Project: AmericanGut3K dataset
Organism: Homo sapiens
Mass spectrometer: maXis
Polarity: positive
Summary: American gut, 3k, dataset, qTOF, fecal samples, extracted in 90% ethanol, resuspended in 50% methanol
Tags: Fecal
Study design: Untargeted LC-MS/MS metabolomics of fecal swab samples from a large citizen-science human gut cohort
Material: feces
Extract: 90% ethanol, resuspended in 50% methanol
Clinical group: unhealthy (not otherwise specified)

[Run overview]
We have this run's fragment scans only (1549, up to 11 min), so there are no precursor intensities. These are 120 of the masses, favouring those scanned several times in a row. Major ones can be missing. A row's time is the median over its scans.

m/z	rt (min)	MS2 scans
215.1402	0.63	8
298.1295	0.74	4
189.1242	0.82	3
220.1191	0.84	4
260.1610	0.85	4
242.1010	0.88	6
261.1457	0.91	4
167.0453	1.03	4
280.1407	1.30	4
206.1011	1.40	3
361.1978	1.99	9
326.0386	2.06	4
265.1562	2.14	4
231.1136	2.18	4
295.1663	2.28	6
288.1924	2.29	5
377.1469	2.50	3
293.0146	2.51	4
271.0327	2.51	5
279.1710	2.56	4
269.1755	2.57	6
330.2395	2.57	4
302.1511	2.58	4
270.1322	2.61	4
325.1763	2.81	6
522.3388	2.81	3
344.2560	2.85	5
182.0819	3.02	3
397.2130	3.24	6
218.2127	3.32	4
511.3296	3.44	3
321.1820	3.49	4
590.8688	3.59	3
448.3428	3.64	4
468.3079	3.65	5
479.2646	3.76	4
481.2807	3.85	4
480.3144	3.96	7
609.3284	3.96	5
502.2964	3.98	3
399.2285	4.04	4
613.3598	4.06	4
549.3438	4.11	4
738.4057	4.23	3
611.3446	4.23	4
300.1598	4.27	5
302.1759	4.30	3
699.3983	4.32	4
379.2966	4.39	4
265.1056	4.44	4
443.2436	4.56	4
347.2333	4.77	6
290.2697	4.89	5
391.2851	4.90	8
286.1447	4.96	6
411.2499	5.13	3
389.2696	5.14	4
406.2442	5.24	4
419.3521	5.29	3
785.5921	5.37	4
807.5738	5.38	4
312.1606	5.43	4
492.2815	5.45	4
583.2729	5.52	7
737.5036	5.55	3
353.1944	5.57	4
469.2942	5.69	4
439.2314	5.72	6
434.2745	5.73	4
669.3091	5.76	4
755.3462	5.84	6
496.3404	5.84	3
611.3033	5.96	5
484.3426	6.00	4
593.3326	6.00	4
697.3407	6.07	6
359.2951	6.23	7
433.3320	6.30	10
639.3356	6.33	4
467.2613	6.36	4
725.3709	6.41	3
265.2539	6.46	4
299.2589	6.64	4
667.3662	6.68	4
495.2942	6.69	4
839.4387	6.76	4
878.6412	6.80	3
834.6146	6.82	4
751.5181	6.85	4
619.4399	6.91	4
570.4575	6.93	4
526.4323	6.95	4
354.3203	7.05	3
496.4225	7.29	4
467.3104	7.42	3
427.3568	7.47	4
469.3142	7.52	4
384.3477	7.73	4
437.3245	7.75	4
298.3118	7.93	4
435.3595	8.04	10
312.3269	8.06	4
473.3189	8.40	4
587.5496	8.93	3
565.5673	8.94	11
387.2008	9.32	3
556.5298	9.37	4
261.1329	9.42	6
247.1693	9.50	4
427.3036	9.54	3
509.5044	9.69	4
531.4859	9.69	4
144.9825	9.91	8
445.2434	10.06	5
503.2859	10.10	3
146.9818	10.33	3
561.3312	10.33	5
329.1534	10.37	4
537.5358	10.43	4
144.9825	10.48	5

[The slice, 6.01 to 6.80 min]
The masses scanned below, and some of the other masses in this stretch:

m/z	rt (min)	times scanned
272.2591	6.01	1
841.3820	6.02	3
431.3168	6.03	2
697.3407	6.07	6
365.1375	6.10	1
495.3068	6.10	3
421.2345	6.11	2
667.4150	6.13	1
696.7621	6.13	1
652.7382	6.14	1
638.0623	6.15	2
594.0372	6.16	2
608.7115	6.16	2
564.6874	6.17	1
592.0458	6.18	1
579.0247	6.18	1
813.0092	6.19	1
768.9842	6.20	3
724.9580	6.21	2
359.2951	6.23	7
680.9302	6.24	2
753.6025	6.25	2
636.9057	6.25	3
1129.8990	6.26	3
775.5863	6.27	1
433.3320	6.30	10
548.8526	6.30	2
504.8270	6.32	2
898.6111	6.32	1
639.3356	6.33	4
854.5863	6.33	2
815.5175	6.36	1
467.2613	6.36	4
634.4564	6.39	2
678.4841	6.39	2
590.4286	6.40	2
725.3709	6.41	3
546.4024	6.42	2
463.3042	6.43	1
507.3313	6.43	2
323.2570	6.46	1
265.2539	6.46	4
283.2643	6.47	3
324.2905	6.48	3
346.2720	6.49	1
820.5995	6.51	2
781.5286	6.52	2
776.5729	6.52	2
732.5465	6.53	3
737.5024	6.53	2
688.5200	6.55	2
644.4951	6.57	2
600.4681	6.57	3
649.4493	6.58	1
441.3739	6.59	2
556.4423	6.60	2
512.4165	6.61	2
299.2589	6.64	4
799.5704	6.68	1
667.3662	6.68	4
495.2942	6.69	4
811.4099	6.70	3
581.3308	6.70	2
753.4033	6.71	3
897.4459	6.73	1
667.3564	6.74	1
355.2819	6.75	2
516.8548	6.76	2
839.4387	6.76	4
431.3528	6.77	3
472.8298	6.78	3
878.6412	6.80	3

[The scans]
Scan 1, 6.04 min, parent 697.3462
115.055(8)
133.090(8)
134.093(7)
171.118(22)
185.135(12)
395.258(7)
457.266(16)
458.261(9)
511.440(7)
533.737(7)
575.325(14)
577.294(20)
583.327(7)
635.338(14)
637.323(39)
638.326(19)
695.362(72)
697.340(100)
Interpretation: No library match. Formula: undetermined. Mass differences fit C2H4O2 to 637.323. Small ions: 115.055 C9H7+.

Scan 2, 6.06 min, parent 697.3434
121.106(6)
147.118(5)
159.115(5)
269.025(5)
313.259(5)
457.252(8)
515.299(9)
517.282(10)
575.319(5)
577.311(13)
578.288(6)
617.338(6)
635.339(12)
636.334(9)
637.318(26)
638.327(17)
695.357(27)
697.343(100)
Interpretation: Tentative composition C33H54NaO14+. This scan alone may not settle the call.
Peak formulas, by exact mass:
  269.025 C9H10NaO8+
  517.282 C22H45O13+
  635.339 C32H52NaO11+
  637.318 C31H50NaO12+
  697.343 C33H54NaO14+ precursor

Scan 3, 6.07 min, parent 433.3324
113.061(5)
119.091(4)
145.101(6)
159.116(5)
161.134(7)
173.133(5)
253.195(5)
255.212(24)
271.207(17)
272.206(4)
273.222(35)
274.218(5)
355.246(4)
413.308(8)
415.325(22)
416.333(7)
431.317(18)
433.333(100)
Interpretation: Likely formula C27H44O4 ([M+H]+, ion C27H45O4+).

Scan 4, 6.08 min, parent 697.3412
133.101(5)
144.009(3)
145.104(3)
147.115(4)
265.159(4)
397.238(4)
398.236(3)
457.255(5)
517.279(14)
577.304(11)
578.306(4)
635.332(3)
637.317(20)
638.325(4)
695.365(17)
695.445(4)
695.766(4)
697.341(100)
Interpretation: Tentative composition C33H54NaO14+. This scan alone may not settle the call.

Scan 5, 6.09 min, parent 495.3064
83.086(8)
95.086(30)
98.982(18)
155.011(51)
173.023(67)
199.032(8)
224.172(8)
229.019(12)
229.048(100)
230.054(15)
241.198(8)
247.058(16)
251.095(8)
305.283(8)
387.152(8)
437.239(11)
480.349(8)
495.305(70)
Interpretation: Tentative composition C24H48O8P+.
Peak formulas, by exact mass:
  83.086 C6H11+
  95.086 C7H11+
  155.011 C3H8O5P+
  305.283 C21H37O+
  495.305 C24H48O8P+ precursor

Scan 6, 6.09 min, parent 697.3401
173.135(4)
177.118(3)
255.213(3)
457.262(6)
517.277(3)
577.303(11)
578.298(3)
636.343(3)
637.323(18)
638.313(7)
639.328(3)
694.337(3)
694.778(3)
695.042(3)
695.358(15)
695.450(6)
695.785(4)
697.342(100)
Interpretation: Tentative composition C33H54NaO14+.

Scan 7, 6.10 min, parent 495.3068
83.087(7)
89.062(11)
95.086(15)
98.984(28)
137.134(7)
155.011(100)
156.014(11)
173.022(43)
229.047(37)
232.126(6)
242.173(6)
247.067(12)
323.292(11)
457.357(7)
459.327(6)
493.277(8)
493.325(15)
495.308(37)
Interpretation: Tentative composition C24H48O8P+.
Peak formulas, by exact mass:
  95.086 C7H11+
  98.984 H4O4P+
  155.011 C3H8O5P+
  229.047 C6H14O7P+
  323.292 C21H39O2+
  495.308 C24H48O8P+ precursor

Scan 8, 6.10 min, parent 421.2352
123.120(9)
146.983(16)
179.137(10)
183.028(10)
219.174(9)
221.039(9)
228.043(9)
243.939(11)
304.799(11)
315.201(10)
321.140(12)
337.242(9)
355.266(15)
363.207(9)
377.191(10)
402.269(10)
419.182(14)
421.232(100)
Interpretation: Tentative composition C18H39NaO7P+. This scan alone may not settle the call.

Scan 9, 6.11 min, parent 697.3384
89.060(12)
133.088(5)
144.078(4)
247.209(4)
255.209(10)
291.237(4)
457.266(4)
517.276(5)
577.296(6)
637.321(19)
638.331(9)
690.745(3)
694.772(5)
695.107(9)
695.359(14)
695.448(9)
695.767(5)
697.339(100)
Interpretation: Tentative composition C33H54NaO14+. This scan alone may not settle the call.

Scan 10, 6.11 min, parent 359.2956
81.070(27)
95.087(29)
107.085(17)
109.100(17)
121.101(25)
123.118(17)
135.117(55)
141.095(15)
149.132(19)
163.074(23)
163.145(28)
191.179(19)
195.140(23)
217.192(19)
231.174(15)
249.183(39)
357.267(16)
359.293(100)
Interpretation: Tentative composition C24H39O2+.

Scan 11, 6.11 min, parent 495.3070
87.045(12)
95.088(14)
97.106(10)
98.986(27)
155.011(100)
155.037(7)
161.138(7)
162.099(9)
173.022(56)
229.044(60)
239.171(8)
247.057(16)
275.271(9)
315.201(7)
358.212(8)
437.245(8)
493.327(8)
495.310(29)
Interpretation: Tentative composition C24H48O8P+. This scan alone may not settle the call.
Peak formulas, by exact mass:
  87.045 C4H7O2+
  247.057 C6H16O8P+
  495.310 C24H48O8P+ precursor

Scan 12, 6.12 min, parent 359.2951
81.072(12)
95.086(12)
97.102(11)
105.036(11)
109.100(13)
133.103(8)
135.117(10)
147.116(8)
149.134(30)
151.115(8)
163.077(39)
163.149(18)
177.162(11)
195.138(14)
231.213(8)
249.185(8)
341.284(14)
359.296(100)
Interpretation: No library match. Formula: undetermined. Mass differences fit H2O to 341.284. Small ions: 147.116 C11H15+, 135.117 C10H15+, 109.100 C8H13+, 97.102 C7H13+, 95.086 C7H11+.

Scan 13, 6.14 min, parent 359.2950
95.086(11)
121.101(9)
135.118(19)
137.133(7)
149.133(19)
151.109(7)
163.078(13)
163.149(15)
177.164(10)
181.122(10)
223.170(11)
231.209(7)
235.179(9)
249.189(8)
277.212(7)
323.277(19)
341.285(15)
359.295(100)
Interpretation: The ion is C24H39O2+.

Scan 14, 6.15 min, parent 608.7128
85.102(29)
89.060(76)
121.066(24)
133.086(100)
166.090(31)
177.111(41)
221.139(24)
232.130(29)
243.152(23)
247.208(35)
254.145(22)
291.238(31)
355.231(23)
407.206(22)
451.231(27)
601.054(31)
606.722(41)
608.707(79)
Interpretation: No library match. Formula: undetermined. Small ions: 133.086 C6H13O3+, 89.060 C4H9O2+, 85.102 C6H13+. Possible markers: 133.086 (polyethylene glycol unit), 89.060 (polyethylene glycol unit).

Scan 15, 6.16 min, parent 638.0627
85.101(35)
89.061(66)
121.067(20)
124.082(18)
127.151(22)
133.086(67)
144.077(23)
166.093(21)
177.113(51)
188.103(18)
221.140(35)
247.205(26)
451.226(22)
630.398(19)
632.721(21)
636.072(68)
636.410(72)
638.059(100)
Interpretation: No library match. Formula: undetermined. Small ions: 133.086 C6H13O3+, 85.101 C6H13+. Possible markers: 133.086 (polyethylene glycol unit).

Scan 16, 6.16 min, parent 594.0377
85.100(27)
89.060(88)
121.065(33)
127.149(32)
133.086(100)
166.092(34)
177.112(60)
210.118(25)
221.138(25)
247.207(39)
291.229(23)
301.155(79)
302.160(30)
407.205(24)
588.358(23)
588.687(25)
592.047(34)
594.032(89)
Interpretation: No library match. Formula: undetermined. Small ions: 133.086 C6H13O3+, 121.065 C8H9O+, 89.060 C4H9O2+, 85.100 C6H13+. Possible markers: 133.086 (polyethylene glycol unit), 89.060 (polyethylene glycol unit).

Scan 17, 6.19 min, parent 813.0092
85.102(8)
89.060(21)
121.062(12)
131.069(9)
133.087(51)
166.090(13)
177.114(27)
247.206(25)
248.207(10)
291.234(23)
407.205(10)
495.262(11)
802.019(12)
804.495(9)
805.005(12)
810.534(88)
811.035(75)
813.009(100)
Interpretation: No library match. Formula: undetermined. Small ions: 89.060 C4H9O2+. Possible markers: 89.060 (polyethylene glycol unit).

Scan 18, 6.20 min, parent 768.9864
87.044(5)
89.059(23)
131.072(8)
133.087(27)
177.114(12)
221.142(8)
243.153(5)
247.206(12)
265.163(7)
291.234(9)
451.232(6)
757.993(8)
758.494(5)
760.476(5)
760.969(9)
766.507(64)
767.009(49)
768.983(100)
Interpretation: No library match. Formula: undetermined. Small ions: 89.059 C4H9O2+, 87.044 C4H7O2+. Possible markers: 89.059 (polyethylene glycol unit).

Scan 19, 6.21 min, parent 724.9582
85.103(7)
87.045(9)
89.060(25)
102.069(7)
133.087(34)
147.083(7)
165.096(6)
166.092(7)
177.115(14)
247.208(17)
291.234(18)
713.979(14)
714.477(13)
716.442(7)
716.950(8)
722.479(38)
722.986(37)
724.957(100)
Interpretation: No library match. Formula: undetermined. Small ions: 133.087 C6H13O3+, 89.060 C4H9O2+, 87.045 C4H7O2+. Possible markers: 133.087 (polyethylene glycol unit), 89.060 (polyethylene glycol unit).

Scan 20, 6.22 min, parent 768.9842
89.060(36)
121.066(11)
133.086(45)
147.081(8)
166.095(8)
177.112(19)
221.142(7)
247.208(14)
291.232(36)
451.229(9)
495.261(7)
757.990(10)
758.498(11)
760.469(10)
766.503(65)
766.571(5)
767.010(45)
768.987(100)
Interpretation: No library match. Formula: undetermined. Small ions: 133.086 C6H13O3+, 89.060 C4H9O2+. Possible markers: 133.086 (polyethylene glycol unit), 89.060 (polyethylene glycol unit).

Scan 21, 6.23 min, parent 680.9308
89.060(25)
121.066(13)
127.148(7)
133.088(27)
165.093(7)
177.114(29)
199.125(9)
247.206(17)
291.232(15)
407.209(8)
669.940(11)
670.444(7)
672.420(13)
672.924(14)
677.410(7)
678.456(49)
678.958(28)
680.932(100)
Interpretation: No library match. Formula: undetermined. Small ions: 127.148 C9H19+, 89.060 C4H9O2+. Possible markers: 89.060 (polyethylene glycol unit).

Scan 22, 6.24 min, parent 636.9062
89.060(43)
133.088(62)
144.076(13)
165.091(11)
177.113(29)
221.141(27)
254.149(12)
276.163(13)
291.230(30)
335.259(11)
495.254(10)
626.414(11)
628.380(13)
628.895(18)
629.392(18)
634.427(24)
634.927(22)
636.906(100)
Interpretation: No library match. Formula: undetermined. Small ions: 144.076 C5H10N3O2+, 89.060 C4H9O2+. Possible markers: 89.060 (polyethylene glycol unit).

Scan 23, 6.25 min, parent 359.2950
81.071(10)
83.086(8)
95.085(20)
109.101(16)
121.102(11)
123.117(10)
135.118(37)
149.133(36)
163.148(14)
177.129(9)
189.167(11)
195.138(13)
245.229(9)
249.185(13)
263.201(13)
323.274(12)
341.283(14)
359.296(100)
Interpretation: [M+H-H2O]+ of C24H40O3; best candidate, uncertain: Lithocholic acid, CC(CCC(=O)O)C1CCC2C3CCC4CC(O)CCC4(C)C3CCC12C.

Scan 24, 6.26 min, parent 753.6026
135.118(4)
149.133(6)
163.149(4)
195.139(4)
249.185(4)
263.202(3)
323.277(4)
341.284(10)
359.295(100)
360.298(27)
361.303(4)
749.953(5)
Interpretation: Elutes with scan 23, and together they fit one molecule, C24H40O3, as [M+H-H2O]+ there and [2M+H]+ here. So this ion is probably C48H81O6+.
Peak formulas, by exact mass:
  149.133 C11H17+
  341.284 C24H37O+
  359.295 C24H39O2+

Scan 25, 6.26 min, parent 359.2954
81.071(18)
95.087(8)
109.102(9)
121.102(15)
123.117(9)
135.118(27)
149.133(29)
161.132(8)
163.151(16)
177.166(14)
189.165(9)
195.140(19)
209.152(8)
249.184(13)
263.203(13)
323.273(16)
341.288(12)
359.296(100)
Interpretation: The ion is C24H39O2+. This scan alone may not settle the call.

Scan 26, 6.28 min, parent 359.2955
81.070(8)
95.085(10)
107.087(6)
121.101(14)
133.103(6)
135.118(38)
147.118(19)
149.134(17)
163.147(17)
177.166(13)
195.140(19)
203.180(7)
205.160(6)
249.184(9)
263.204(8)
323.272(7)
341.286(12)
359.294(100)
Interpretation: The ion is C24H39O2+. This scan alone may not settle the call.

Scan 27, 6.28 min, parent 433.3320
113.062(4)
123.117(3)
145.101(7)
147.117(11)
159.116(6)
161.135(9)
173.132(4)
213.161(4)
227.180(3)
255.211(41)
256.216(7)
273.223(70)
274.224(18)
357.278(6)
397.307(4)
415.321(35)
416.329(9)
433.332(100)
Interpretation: Likely formula C27H44O4 ([M+H]+, ion C27H45O4+).

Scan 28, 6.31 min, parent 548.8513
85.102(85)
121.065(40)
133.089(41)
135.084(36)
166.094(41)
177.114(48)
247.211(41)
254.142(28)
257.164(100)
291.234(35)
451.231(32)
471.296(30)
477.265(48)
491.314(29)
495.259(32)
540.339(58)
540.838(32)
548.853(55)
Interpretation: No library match. Formula: undetermined. Small ions: 121.065 C8H9O+, 85.102 C6H13+.

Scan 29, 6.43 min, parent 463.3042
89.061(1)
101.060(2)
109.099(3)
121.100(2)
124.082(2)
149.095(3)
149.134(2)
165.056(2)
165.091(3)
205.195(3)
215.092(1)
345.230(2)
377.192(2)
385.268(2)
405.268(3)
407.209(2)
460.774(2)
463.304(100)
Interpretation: Tentative composition C25H44NaO6+. This ion alone may not settle the call.

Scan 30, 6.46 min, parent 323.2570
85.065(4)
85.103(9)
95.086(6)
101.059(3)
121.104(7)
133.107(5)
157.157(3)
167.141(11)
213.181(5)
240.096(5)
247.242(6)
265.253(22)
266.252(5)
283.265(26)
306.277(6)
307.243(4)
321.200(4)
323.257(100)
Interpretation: Tentative composition C20H35O3+.

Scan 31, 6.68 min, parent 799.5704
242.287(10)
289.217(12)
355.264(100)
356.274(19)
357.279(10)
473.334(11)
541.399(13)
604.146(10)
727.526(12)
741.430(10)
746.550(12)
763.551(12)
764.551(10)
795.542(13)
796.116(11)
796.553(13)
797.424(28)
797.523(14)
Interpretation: Tentative composition C48H79O9+.

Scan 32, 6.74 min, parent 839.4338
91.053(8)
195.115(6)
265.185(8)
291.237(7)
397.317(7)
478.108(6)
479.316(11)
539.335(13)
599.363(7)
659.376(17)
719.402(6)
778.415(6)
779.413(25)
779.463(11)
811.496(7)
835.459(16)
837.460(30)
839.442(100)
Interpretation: Tentative composition C41H68NaO16+. This scan alone may not settle the call.

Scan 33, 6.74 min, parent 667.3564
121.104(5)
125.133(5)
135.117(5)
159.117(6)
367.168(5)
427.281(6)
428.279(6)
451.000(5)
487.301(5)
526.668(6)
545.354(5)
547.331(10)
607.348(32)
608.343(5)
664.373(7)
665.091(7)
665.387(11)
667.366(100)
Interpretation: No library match. Formula: undetermined. Small ions: 159.117 C12H15+, 135.117 C10H15+, 125.133 C9H17+.

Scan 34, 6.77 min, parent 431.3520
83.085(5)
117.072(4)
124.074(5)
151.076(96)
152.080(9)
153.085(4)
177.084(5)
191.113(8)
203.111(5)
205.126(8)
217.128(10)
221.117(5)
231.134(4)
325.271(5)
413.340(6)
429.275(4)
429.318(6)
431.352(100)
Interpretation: Tentative composition C28H47O3+.
Peak formulas, by exact mass:
  83.085 C6H11+
  151.076 C9H11O2+
  221.117 C13H17O3+
  325.271 C20H37O3+
  413.340 C28H45O2+
  431.352 C28H47O3+ precursor

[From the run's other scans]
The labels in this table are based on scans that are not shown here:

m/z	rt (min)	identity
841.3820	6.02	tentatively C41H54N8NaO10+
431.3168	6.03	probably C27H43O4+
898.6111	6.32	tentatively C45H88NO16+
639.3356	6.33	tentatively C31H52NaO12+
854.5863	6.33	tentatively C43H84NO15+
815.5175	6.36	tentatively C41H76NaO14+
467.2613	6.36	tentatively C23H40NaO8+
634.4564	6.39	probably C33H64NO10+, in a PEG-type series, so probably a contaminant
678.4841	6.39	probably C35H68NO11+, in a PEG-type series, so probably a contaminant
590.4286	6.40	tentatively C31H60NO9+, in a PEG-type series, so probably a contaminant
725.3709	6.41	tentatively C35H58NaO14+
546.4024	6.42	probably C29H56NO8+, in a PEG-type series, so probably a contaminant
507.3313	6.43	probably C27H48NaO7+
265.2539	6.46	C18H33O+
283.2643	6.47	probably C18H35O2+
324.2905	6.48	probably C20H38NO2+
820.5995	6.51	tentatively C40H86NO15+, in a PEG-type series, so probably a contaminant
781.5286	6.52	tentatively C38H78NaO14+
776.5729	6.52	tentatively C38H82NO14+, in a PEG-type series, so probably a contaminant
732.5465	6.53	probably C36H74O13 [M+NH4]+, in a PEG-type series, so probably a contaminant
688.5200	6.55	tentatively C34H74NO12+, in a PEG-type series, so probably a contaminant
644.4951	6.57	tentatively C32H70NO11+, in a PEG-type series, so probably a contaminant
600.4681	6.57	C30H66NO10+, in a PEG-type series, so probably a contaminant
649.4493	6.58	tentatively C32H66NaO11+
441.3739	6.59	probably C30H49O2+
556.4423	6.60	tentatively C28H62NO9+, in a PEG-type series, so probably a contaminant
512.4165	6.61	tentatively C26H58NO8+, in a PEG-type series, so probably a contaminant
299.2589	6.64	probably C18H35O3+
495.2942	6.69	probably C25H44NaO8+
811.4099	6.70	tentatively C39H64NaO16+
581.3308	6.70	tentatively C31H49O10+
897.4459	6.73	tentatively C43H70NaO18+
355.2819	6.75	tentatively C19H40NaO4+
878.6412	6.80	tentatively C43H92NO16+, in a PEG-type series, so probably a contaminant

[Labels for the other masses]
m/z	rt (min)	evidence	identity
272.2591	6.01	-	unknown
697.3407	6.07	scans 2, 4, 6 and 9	tentatively C33H54NaO14+
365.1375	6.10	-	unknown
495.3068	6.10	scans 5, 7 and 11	tentatively C24H48O8P+
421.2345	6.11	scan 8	tentatively C18H39NaO7P+
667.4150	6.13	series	likely a PEG-type polymer or detergent, in a series with steps of C2H4O
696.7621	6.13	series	likely a PEG-type polymer or detergent, in a series with steps of C2H4O
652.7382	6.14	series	likely a PEG-type polymer or detergent, in a series with steps of C2H4O
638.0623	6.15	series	likely a PEG-type polymer or detergent, in a series with steps of C2H4O
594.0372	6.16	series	likely a PEG-type polymer or detergent, in a series with steps of C2H4O
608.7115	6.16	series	likely a PEG-type polymer or detergent, in a series with steps of C2H4O
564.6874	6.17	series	likely a PEG-type polymer or detergent, in a series with steps of C2H4O
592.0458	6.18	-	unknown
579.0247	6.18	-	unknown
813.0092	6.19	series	likely a PEG-type polymer or detergent, in a series with steps of C2H4O
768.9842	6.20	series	likely a PEG-type polymer or detergent, in a series with steps of C2H4O
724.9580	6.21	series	likely a PEG-type polymer or detergent, in a series with steps of C2H4O
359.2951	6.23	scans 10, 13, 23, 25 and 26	tentatively Lithocholic acid, C24H40O3 [M+H-H2O]+
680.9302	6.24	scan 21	unknown
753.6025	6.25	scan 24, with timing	probably [2M+H]+ of the molecule that gives 359.2951 (tentatively Lithocholic acid)
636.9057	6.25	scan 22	unknown
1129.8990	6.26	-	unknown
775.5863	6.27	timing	probably [2M+Na]+ of the molecule that gives 359.2951 (tentatively Lithocholic acid)
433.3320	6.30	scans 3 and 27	probably C27H44O4 [M+H]+
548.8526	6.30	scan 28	unknown
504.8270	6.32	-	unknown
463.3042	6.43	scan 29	tentatively C25H44NaO6+
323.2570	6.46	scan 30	tentatively C20H35O3+
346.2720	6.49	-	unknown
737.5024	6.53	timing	probably [M+Na]+ of the molecule that gives 732.5465 (C36H74O13), in a PEG-type series, so probably a contaminant
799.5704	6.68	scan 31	tentatively C48H79O9+
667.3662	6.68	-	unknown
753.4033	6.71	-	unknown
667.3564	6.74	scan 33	unknown
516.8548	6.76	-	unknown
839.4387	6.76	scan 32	tentatively C41H68NaO16+
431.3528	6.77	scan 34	tentatively C28H47O3+
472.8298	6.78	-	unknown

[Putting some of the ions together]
- At 6.23 min, 3 masses probably come from one molecule, tentatively Lithocholic acid (C24H40O3): 359.2951 [M+H-H2O]+, 753.6025 [2M+H]+ and 775.5863 [2M+Na]+.
- At 6.53 min, 2 masses probably come from one molecule, C36H74O13, in a PEG-type series, so probably a contaminant: 732.5465 [M+NH4]+ and 737.5024 [M+Na]+.